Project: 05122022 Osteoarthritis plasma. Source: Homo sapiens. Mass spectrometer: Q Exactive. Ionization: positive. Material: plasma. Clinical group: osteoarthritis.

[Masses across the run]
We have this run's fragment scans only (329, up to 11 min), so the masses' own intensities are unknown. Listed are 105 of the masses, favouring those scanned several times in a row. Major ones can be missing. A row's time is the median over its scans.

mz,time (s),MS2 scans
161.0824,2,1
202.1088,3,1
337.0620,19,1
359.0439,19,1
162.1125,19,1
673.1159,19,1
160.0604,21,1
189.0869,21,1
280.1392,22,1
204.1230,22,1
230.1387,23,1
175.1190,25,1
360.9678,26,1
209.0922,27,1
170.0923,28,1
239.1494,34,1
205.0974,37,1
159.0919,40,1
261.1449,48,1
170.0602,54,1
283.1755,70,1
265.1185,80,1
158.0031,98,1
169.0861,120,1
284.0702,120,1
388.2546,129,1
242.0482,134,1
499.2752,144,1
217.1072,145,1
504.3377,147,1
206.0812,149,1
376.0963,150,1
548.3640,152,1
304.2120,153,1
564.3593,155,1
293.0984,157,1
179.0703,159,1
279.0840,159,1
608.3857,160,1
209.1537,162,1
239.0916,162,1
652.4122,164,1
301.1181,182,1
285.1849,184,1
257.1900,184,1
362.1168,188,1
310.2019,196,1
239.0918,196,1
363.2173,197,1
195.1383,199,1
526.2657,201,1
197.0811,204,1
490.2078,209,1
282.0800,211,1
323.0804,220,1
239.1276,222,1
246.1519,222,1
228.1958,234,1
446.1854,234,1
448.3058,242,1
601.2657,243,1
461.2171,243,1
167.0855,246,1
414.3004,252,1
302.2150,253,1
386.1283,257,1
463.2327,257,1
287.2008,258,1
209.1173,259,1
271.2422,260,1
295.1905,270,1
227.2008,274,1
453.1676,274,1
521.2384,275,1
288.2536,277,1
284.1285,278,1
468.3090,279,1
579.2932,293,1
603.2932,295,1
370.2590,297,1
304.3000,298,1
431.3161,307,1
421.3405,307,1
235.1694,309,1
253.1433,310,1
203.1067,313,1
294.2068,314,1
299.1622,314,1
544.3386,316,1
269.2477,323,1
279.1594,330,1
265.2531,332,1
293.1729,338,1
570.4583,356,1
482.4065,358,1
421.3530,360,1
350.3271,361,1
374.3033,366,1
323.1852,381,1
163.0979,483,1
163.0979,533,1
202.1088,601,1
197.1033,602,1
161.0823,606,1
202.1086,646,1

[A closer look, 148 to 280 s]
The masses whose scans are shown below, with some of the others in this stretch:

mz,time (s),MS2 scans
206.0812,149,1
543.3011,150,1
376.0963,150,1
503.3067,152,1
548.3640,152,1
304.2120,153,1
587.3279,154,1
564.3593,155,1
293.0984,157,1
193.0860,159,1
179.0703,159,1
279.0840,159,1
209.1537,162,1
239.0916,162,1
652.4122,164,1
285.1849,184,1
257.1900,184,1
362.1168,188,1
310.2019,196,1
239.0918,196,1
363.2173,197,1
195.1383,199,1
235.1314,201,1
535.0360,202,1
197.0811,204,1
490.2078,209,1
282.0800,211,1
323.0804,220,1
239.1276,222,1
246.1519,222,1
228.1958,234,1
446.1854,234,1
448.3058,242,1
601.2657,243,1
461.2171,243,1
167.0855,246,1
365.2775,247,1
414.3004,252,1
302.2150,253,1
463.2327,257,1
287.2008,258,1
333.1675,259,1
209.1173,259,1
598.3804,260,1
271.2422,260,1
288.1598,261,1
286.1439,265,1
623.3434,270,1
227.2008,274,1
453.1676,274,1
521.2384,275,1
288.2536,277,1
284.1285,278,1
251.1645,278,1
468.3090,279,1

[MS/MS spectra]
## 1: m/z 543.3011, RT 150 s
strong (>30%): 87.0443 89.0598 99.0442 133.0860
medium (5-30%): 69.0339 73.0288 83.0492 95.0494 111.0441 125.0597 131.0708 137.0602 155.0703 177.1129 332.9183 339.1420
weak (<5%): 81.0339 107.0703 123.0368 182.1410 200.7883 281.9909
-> C24H47O13+; most likely C24H46O13 as [M+H]+. No structure assigned. Estimated probability 0.91.
Chance of each structure for C24H46O13 [M+H]+:
- OCCOCCOCCOCCOCCOC1COC2C(OCCOCCOCCOCCO)COC12 (in silico): 9%
- O=C(O)CCCCC(=O)OCCOCCOCCOCCOCCOCCOCCOCCOCCO: 4%
- other: 87%
Peak formulas, by exact mass:
- m/z 177.1129 C8H17O4+
- m/z 155.0703 C8H11O3+
- m/z 137.0602 C8H9O2+
- m/z 133.0860 C6H13O3+
- m/z 131.0708 C6H11O3+
- m/z 125.0597 C7H9O2+
- m/z 111.0441 C6H7O2+
- m/z 107.0703 C4H11O3+
- m/z 99.0442 C5H7O2+
- m/z 95.0494 C6H7O+
- m/z 89.0598 C4H9O2+
- m/z 87.0443 C4H7O2+
- m/z 83.0492 C5H7O+
- m/z 81.0339 C5H5O+
- m/z 73.0288 C3H5O2+
- m/z 69.0339 C4H5O+

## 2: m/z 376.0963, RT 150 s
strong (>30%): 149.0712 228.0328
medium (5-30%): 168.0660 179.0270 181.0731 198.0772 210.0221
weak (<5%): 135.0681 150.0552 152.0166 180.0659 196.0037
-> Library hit: COc1ccc2[nH]c(S(=O)Cc3ncc(C(=O)O)c(OC)c3C)nc2c1; C17H17N3O5S; [M+H]+.
Peak formulas, by exact mass:
- m/z 228.0328 C9H10NO4S+ (loss of C8H8N2O)
- m/z 210.0221 C9H8NO3S+ (loss of C8H10N2O2)
- m/z 198.0772 C9H12NO4+ (loss of C8H6N2OS)
- m/z 181.0731 C9H11NO3+•
- m/z 180.0659 C9H10NO3+ (loss of C8H8N2O2S)
- m/z 179.0270 C8H7N2OS+ (loss of C9H11NO4)
- m/z 168.0660 C8H10NO3+
- m/z 150.0552 C8H8NO2+
- m/z 149.0712 C8H9N2O+

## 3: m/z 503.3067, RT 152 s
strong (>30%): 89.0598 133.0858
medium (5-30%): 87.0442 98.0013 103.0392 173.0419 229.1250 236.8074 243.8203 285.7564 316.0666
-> undecaethylene glycol, OCCOCCOCCOCCOCCOCCOCCOCCOCCOCCOCCO; C22H46O12, [M+H]+. No standard was run. Estimated probability 0.95.
Chance of each structure for C22H46O12 [M+H]+:
- undecaethylene glycol, OCCOCCOCCOCCOCCOCCOCCOCCOCCOCCOCCO: 95%
- other: 5%
Peak formulas, by exact mass:
- m/z 133.0858 C6H13O3+
- m/z 103.0392 C4H7O3+
- m/z 89.0598 C4H9O2+
- m/z 87.0442 C4H7O2+

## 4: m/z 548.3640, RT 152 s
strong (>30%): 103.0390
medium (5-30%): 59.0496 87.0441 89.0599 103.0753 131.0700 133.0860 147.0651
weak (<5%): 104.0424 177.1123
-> C24H54NO12+; most likely C24H50O12 as [M+NH4]+. No structure assigned. Estimated probability 0.90.
Peak formulas, by exact mass:
- m/z 177.1123 C8H17O4+
- m/z 147.0651 C6H11O4+
- m/z 133.0860 C6H13O3+
- m/z 131.0700 C6H11O3+
- m/z 103.0753 C5H11O2+
- m/z 103.0390 C4H7O3+
- m/z 89.0599 C4H9O2+
- m/z 87.0441 C4H7O2+
- m/z 59.0496 C3H7O+

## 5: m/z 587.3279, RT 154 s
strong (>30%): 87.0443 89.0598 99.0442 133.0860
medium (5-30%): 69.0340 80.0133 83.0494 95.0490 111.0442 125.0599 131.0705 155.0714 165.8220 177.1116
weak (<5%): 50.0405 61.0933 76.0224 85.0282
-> Composition C26H51O14+; not identified further. Estimated probability 0.97.
Peak formulas, by exact mass:
- m/z 177.1116 C8H17O4+
- m/z 133.0860 C6H13O3+
- m/z 131.0705 C6H11O3+
- m/z 125.0599 C7H9O2+
- m/z 111.0442 C6H7O2+
- m/z 99.0442 C5H7O2+
- m/z 95.0490 C6H7O+
- m/z 89.0598 C4H9O2+
- m/z 87.0443 C4H7O2+
- m/z 85.0282 C4H5O2+
- m/z 83.0494 C5H7O+
- m/z 69.0340 C4H5O+

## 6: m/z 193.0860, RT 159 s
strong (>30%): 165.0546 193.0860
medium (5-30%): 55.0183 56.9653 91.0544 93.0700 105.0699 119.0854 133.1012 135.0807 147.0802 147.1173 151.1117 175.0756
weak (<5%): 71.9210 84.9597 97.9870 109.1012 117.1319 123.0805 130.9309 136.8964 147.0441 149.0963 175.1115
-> Composition C11H13O3+; not identified further. May be an in-source fragment. Estimated probability 1.00.
Peak formulas, by exact mass:
- m/z 193.0860 precursor
- m/z 175.0756 C11H11O2+ (loss of H2O)
- m/z 165.0546 C9H9O3+ (loss of C2H4)
- m/z 149.0963 C10H13O+ (loss of CO2)
- m/z 147.0802 C10H11O+ (loss of CH2O2)
- m/z 147.0441 C9H7O2+ (loss of C2H6O)
- m/z 135.0807 C9H11O+ (loss of C2H2O2)
- m/z 123.0805 C8H11O+ (loss of C3H2O2)
- m/z 119.0854 C9H11+ (loss of C2H2O3)
- m/z 109.1012 C8H13+ (loss of C3O3)
- m/z 105.0699 C8H9+ (loss of C3H4O3)
- m/z 93.0700 C7H9+ (loss of C4H4O3)
- m/z 91.0544 C7H7+ (loss of C4H6O3)
- m/z 55.0183 C3H3O+ (loss of C8H10O2)

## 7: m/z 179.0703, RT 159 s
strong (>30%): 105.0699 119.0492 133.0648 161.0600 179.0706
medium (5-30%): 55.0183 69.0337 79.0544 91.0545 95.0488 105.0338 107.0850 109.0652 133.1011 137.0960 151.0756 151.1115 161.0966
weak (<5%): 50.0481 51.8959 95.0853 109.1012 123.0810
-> Composition C10H11O3+; not identified further. May be an in-source fragment. Estimated probability 1.00.
Peak formulas, by exact mass:
- m/z 179.0706 precursor
- m/z 161.0600 C10H9O2+ (loss of H2O)
- m/z 151.0756 C9H11O2+ (loss of CO)
- m/z 133.0648 C9H9O+ (loss of CH2O2)
- m/z 123.0810 C8H11O+ (loss of C2O2)
- m/z 119.0492 C8H7O+ (loss of C2H4O2)
- m/z 109.0652 C7H9O+ (loss of C3H2O2)
- m/z 107.0850 C8H11+ (loss of C2O3)
- m/z 105.0699 C8H9+ (loss of C2H2O3)
- m/z 105.0338 C7H5O+ (loss of C3H6O2)
- m/z 95.0853 C7H11+ (loss of C3O3)
- m/z 95.0488 C6H7O+ (loss of C4H4O2)
- m/z 91.0545 C7H7+ (loss of C3H4O3)
- m/z 79.0544 C6H7+ (loss of C4H4O3)
- m/z 69.0337 C4H5O+ (loss of C6H6O2)
- m/z 55.0183 C3H3O+ (loss of C7H8O2)

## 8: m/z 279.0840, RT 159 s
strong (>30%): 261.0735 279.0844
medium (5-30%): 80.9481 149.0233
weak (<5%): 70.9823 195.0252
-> C12H16NaO6+; most likely C12H16O6 as [M+Na]+. No structure assigned. Estimated probability 0.98.
Peak formulas, by exact mass:
- m/z 279.0844 precursor
- m/z 261.0735 C12H14NaO5+ (loss of H2O)
- m/z 149.0233 C8H5O3+

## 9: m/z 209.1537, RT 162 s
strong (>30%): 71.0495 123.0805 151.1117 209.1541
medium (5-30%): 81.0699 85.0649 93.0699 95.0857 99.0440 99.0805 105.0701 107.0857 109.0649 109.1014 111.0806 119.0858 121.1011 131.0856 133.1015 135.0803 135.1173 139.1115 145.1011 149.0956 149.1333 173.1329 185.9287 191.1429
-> Composition C13H21O2+; not identified further. Estimated probability 1.00.
Peak formulas, by exact mass:
- m/z 209.1541 precursor
- m/z 191.1429 C13H19O+ (loss of H2O)
- m/z 173.1329 C13H17+ (loss of 2 H2O)
- m/z 151.1117 C10H15O+ (loss of C3H6O)
- m/z 149.1333 C11H17+ (loss of C2H4O2)
- m/z 149.0956 C10H13O+ (loss of C3H8O)
- m/z 145.1011 C11H13+
- m/z 139.1115 C9H15O+ (loss of C4H6O)
- m/z 135.1173 C10H15+ (loss of C3H6O2)
- m/z 135.0803 C9H11O+ (loss of C4H10O)
- m/z 133.1015 C10H13+ (loss of C3H8O2)
- m/z 131.0856 C10H11+
- m/z 123.0805 C8H11O+ (loss of C5H10O)
- m/z 121.1011 C9H13+ (loss of C4H8O2)
- m/z 119.0858 C9H11+ (loss of C4H10O2)
- m/z 111.0806 C7H11O+ (loss of C6H10O)
- m/z 109.1014 C8H13+ (loss of C5H8O2)
- m/z 109.0649 C7H9O+ (loss of C6H12O)
- m/z 107.0857 C8H11+ (loss of C5H10O2)
- m/z 105.0701 C8H9+ (loss of C5H12O2)
- m/z 99.0805 C6H11O+ (loss of C7H10O)
- m/z 99.0440 C5H7O2+ (loss of C8H14)
- m/z 95.0857 C7H11+ (loss of C6H10O2)
- m/z 93.0699 C7H9+ (loss of C6H12O2)
- m/z 85.0649 C5H9O+ (loss of C8H12O)
- m/z 81.0699 C6H9+ (loss of C7H12O2)
- m/z 71.0495 C4H7O+ (loss of C9H14O)

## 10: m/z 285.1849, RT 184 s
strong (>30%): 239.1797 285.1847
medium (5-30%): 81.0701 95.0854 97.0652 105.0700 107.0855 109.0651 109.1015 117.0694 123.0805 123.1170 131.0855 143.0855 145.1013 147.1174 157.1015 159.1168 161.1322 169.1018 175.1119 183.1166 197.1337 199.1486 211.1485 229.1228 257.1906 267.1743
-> Composition C19H25O2+; not identified further. Estimated probability 1.00.
Peak formulas, by exact mass:
- m/z 285.1847 precursor
- m/z 267.1743 C19H23O+ (loss of H2O)
- m/z 257.1906 C18H25O+ (loss of CO)
- m/z 239.1797 C18H23+ (loss of CH2O2)
- m/z 229.1228 C15H17O2+ (loss of C4H8)
- m/z 211.1485 C16H19+ (loss of C3H6O2)
- m/z 199.1486 C15H19+ (loss of C4H6O2)
- m/z 183.1166 C14H15+ (loss of C5H10O2)
- m/z 175.1119 C12H15O+ (loss of C7H10O)
- m/z 169.1018 C13H13+ (loss of C6H12O2)
- m/z 161.1322 C12H17+ (loss of C7H8O2)
- m/z 159.1168 C12H15+ (loss of C7H10O2)
- m/z 157.1015 C12H13+ (loss of C7H12O2)
- m/z 147.1174 C11H15+ (loss of C8H10O2)
- m/z 145.1013 C11H13+ (loss of C8H12O2)
- m/z 143.0855 C11H11+ (loss of C8H14O2)
- m/z 131.0855 C10H11+ (loss of C9H14O2)
- m/z 123.1170 C9H15+ (loss of C10H10O2)
- m/z 123.0805 C8H11O+ (loss of C11H14O)
- m/z 117.0694 C9H9+ (loss of C10H16O2)
- m/z 109.1015 C8H13+ (loss of C11H12O2)
- m/z 109.0651 C7H9O+ (loss of C12H16O)
- m/z 107.0855 C8H11+ (loss of C11H14O2)
- m/z 105.0700 C8H9+ (loss of C11H16O2)
- m/z 97.0652 C6H9O+ (loss of C13H16O)
- m/z 95.0854 C7H11+ (loss of C12H14O2)
- m/z 81.0701 C6H9+

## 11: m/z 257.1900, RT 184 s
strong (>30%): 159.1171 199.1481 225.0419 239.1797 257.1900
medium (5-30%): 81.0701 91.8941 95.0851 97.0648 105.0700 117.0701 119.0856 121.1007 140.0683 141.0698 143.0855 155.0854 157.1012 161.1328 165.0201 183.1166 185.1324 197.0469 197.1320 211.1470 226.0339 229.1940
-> Composition C18H25O+; not identified further. Estimated probability 1.00.
Chance of each structure:
- CC12CCC3=C4CCCCC4(O)CCC3C1CCC2=O as [M+H-H2O]+: 9%
- CC12CCC3=C4CCCC=C4CCC3C1CCC2=O as [M+H]+: 6%
- 19-Nordehydroepiandrosterone, CC12CCC3C4CCC(O)CC4=CCC3C1CCC2=O as [M+H-H2O]+: 5%
- other: 80%
Peak formulas, by exact mass:
- m/z 257.1900 precursor
- m/z 239.1797 C18H23+ (loss of H2O)
- m/z 199.1481 C15H19+ (loss of C3H6O)
- m/z 197.1320 C15H17+ (loss of C3H8O)
- m/z 185.1324 C14H17+ (loss of C4H8O)
- m/z 183.1166 C14H15+ (loss of C4H10O)
- m/z 161.1328 C12H17+ (loss of C6H8O)
- m/z 159.1171 C12H15+ (loss of C6H10O)
- m/z 157.1012 C12H13+ (loss of C6H12O)
- m/z 155.0854 C12H11+ (loss of C6H14O)
- m/z 143.0855 C11H11+ (loss of C7H14O)
- m/z 141.0698 C11H9+ (loss of C7H16O)
- m/z 121.1007 C9H13+ (loss of C9H12O)
- m/z 119.0856 C9H11+ (loss of C9H14O)
- m/z 117.0701 C9H9+ (loss of C9H16O)
- m/z 105.0700 C8H9+ (loss of C10H16O)
- m/z 97.0648 C6H9O+ (loss of C12H16)
- m/z 95.0851 C7H11+ (loss of C11H14O)
- m/z 81.0701 C6H9+ (loss of C12H16O)

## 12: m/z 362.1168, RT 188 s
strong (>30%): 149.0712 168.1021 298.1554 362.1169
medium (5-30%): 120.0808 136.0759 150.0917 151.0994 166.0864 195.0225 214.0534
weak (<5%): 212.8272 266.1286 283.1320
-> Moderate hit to Omeprazole sulfone, O(C)c1ccc2[nH]c(S(=O)(=O)Cc3ncc(C)c(OC)c3C)nc2c1; C17H19N3O4S as [M+H]+. The formula is firmer than the structure.
Peak formulas, by exact mass:
- m/z 362.1169 precursor
- m/z 298.1554 C17H20N3O2+ (loss of O2S)
- m/z 214.0534 C9H12NO3S+ (loss of C8H8N2O)
- m/z 168.1021 C9H14NO2+ (loss of C8H6N2O2S)
- m/z 166.0864 C9H12NO2+ (loss of C8H8N2O2S)
- m/z 151.0994 C9H13NO+•
- m/z 150.0917 C9H12NO+
- m/z 149.0712 C8H9N2O+
- m/z 136.0759 C8H10NO+
- m/z 120.0808 C8H10N+

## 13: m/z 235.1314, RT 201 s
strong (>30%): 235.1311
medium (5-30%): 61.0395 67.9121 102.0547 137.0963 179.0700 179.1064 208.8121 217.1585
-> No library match. No confident formula. Low-mass fragments fit 137.0963 C9H13O+.

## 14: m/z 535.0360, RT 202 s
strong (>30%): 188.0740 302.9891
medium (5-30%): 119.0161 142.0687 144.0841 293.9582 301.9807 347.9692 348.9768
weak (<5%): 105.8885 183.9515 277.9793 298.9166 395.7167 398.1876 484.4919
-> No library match. Ranked ion formulas (unconfirmed): C22H16N4NaO7S2+, score 0.09.

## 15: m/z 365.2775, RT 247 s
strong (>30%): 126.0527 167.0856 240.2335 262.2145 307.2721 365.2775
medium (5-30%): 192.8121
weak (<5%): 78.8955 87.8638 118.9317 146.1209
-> Composition C19H38N2NaO3+; not identified further. Estimated probability 0.98.
Peak formulas, by exact mass:
- m/z 365.2775 precursor
- m/z 307.2721 C17H36N2NaO+ (loss of C2H2O2)
- m/z 262.2145 C15H29NNaO+ (loss of C4H9NO2)
- m/z 126.0527 C4H9NNaO2+

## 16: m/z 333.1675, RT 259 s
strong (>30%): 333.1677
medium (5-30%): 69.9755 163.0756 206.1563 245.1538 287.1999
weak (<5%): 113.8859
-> C17H26NaO5+; most likely C17H26O5 as [M+Na]+. No structure assigned. This ion alone may not settle the call. Estimated probability 0.78.
Peak formulas, by exact mass:
- m/z 333.1677 precursor
- m/z 245.1538 C16H21O2+
- m/z 163.0756 C10H11O2+ (loss of C7H15NaO3)

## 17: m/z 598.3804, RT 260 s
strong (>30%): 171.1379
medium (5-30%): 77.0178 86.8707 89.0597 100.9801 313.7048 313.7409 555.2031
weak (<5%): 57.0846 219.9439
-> Tentative composition C28H56NO12+. Estimated probability 0.73.
Peak formulas, by exact mass:
- m/z 171.1379 C10H19O2+
- m/z 89.0597 C4H9O2+

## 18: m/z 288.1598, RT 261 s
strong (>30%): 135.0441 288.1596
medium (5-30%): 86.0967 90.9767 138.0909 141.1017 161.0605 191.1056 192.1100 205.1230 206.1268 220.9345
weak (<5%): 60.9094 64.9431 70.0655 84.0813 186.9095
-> Likely Piperanine, O=C(C=CCCc1ccc2c(c1)OCO2)N1CCCCC1 (C17H21NO3, [M+H]+). Estimated probability 0.82.
Chance of each structure for C17H21NO3 [M+H]+:
- Piperanine, O=C(C=CCCc1ccc2c(c1)OCO2)N1CCCCC1: 82%
- other: 18%
Peak formulas, by exact mass:
- m/z 288.1596 precursor
- m/z 205.1230 C13H17O2+ (loss of C4H5NO)
- m/z 161.0605 C10H9O2+ (loss of C7H13NO)
- m/z 138.0909 C8H12NO+ (loss of C9H10O2)
- m/z 135.0441 C8H7O2+ methylenedioxybenzyl or methoxybenzoyl
- m/z 86.0967 C5H12N+
- m/z 84.0813 C5H10N+ tetrahydropyridinium (piperidine type)
- m/z 70.0655 C4H8N+

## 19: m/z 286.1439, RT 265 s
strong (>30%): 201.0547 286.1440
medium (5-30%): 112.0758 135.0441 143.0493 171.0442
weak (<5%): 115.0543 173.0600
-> [M+H]+ of Piperine (C17H19NO3); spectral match. c1c(C=CC=CC(=O)N2CCCCC2)ccc2c1OCO2.
Peak formulas, by exact mass:
- m/z 286.1440 precursor
- m/z 201.0547 C12H9O3+ (loss of C5H11N)
- m/z 173.0600 C11H9O2+ (loss of C6H11NO)
- m/z 171.0442 C11H7O2+ (loss of C6H13NO)
- m/z 143.0493 C10H7O+ (loss of C7H13NO2)
- m/z 135.0441 C8H7O2+ (loss of C9H13NO)
- m/z 115.0543 C9H7+ (loss of C8H13NO3)
- m/z 112.0758 C6H10NO+ (loss of C11H10O2)

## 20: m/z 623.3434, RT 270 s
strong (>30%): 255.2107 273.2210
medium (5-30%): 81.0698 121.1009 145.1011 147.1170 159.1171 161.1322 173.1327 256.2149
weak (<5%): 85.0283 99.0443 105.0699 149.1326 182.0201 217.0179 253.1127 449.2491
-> C33H51O11+; most likely C33H50O11 as [M+H]+. No structure assigned. Estimated probability 0.94. Class: Steroids and steroid derivatives.
Chance of each structure for C33H50O11 [M+H]+:
- CC1C2C(CC3C4CCC5CC(OC6OC(C(=O)O)C(O)C(O)C6O)CCC5(C)C4CCC32C)OC12CCC(C(=O)O)CO2 (in silico): 14%
- other: 86%
Peak formulas, by exact mass:
- m/z 273.2210 C19H29O+
- m/z 255.2107 C19H27+
- m/z 173.1327 C13H17+
- m/z 161.1322 C12H17+
- m/z 159.1171 C12H15+
- m/z 149.1326 C11H17+
- m/z 147.1170 C11H15+
- m/z 145.1011 C11H13+
- m/z 121.1009 C9H13+
- m/z 105.0699 C8H9+
- m/z 85.0283 C4H5O2+
- m/z 81.0698 C6H9+

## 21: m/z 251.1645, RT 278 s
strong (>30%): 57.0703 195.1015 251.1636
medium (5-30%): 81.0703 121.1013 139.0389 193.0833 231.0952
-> Likely 3,5-Di-Tert-Butyl-4-Hydroxybenzoic Acid, CC(C)(C)c1cc(C(=O)O)cc(C(C)(C)C)c1O (C15H22O3, [M+H]+). Estimated probability 0.70. Class: Benzene and substituted derivatives.
Chance of each structure for C15H22O3 [M+H]+:
- 3,5-Di-Tert-Butyl-4-Hydroxybenzoic Acid, CC(C)(C)c1cc(C(=O)O)cc(C(C)(C)C)c1O: 70%
- other: 30%
Peak formulas, by exact mass:
- m/z 251.1636 precursor
- m/z 195.1015 C11H15O3+ (loss of C4H8)
- m/z 139.0389 C7H7O3+ (loss of C8H16)
- m/z 121.1013 C9H13+ (loss of C6H10O3)
- m/z 81.0703 C6H9+ (loss of C9H14O3)
- m/z 57.0703 C4H9+ (loss of C11H14O3)

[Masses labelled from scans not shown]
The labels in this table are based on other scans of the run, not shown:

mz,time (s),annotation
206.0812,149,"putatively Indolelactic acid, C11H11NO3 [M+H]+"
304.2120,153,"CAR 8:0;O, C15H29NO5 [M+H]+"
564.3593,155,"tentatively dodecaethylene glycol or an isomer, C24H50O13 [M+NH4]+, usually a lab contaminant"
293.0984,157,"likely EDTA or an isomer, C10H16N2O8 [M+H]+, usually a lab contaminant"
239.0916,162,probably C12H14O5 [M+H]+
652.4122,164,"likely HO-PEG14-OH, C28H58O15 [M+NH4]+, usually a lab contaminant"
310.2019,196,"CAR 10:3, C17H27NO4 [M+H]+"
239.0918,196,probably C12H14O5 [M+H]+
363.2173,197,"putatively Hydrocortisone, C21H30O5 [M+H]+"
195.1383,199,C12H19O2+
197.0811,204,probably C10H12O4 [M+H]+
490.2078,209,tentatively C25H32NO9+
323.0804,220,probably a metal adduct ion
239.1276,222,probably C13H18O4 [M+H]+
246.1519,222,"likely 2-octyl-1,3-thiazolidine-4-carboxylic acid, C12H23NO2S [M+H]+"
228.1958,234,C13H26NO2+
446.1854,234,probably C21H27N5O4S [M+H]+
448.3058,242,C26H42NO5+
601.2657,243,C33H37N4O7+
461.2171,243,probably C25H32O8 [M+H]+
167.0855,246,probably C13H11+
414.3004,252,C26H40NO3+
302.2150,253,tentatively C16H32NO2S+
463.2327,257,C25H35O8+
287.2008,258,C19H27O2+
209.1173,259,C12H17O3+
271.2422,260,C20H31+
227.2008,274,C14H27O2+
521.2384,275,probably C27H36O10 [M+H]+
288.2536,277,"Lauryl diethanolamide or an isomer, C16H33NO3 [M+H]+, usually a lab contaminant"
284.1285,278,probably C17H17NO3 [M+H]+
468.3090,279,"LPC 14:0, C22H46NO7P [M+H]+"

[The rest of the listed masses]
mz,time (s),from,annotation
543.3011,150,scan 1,probably C24H46O13 [M+H]+
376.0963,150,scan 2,"putatively COc1ccc2[nH]c(S(=O)Cc3ncc(C(=O)O)c(OC)c3C)nc2c1, C17H17N3O5S [M+H]+"
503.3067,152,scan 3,"undecaethylene glycol, C22H46O12 [M+H]+, usually a lab contaminant"
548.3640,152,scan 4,probably C24H50O12 [M+NH4]+
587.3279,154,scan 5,C26H51O14+
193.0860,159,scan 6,C11H13O3+
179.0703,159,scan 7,C10H11O3+
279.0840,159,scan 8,probably C12H16O6 [M+Na]+
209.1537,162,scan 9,C13H21O2+
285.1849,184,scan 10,C19H25O2+
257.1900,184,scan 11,C18H25O+
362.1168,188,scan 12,"tentatively Omeprazole sulfone or an isomer, C17H19N3O4S [M+H]+"
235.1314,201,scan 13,unknown
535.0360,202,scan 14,unknown
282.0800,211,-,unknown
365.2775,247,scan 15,C19H38N2NaO3+
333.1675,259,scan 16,probably C17H26O5 [M+Na]+
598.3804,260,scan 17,tentatively C28H56NO12+
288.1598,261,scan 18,"likely Piperanine, C17H21NO3 [M+H]+"
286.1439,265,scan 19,"putatively Piperine, C17H19NO3 [M+H]+"
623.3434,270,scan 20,probably C33H50O11 [M+H]+
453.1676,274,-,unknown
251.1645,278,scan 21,"likely 3,5-Di-Tert-Butyl-4-Hydroxybenzoic Acid, C15H22O3 [M+H]+, usually a lab contaminant"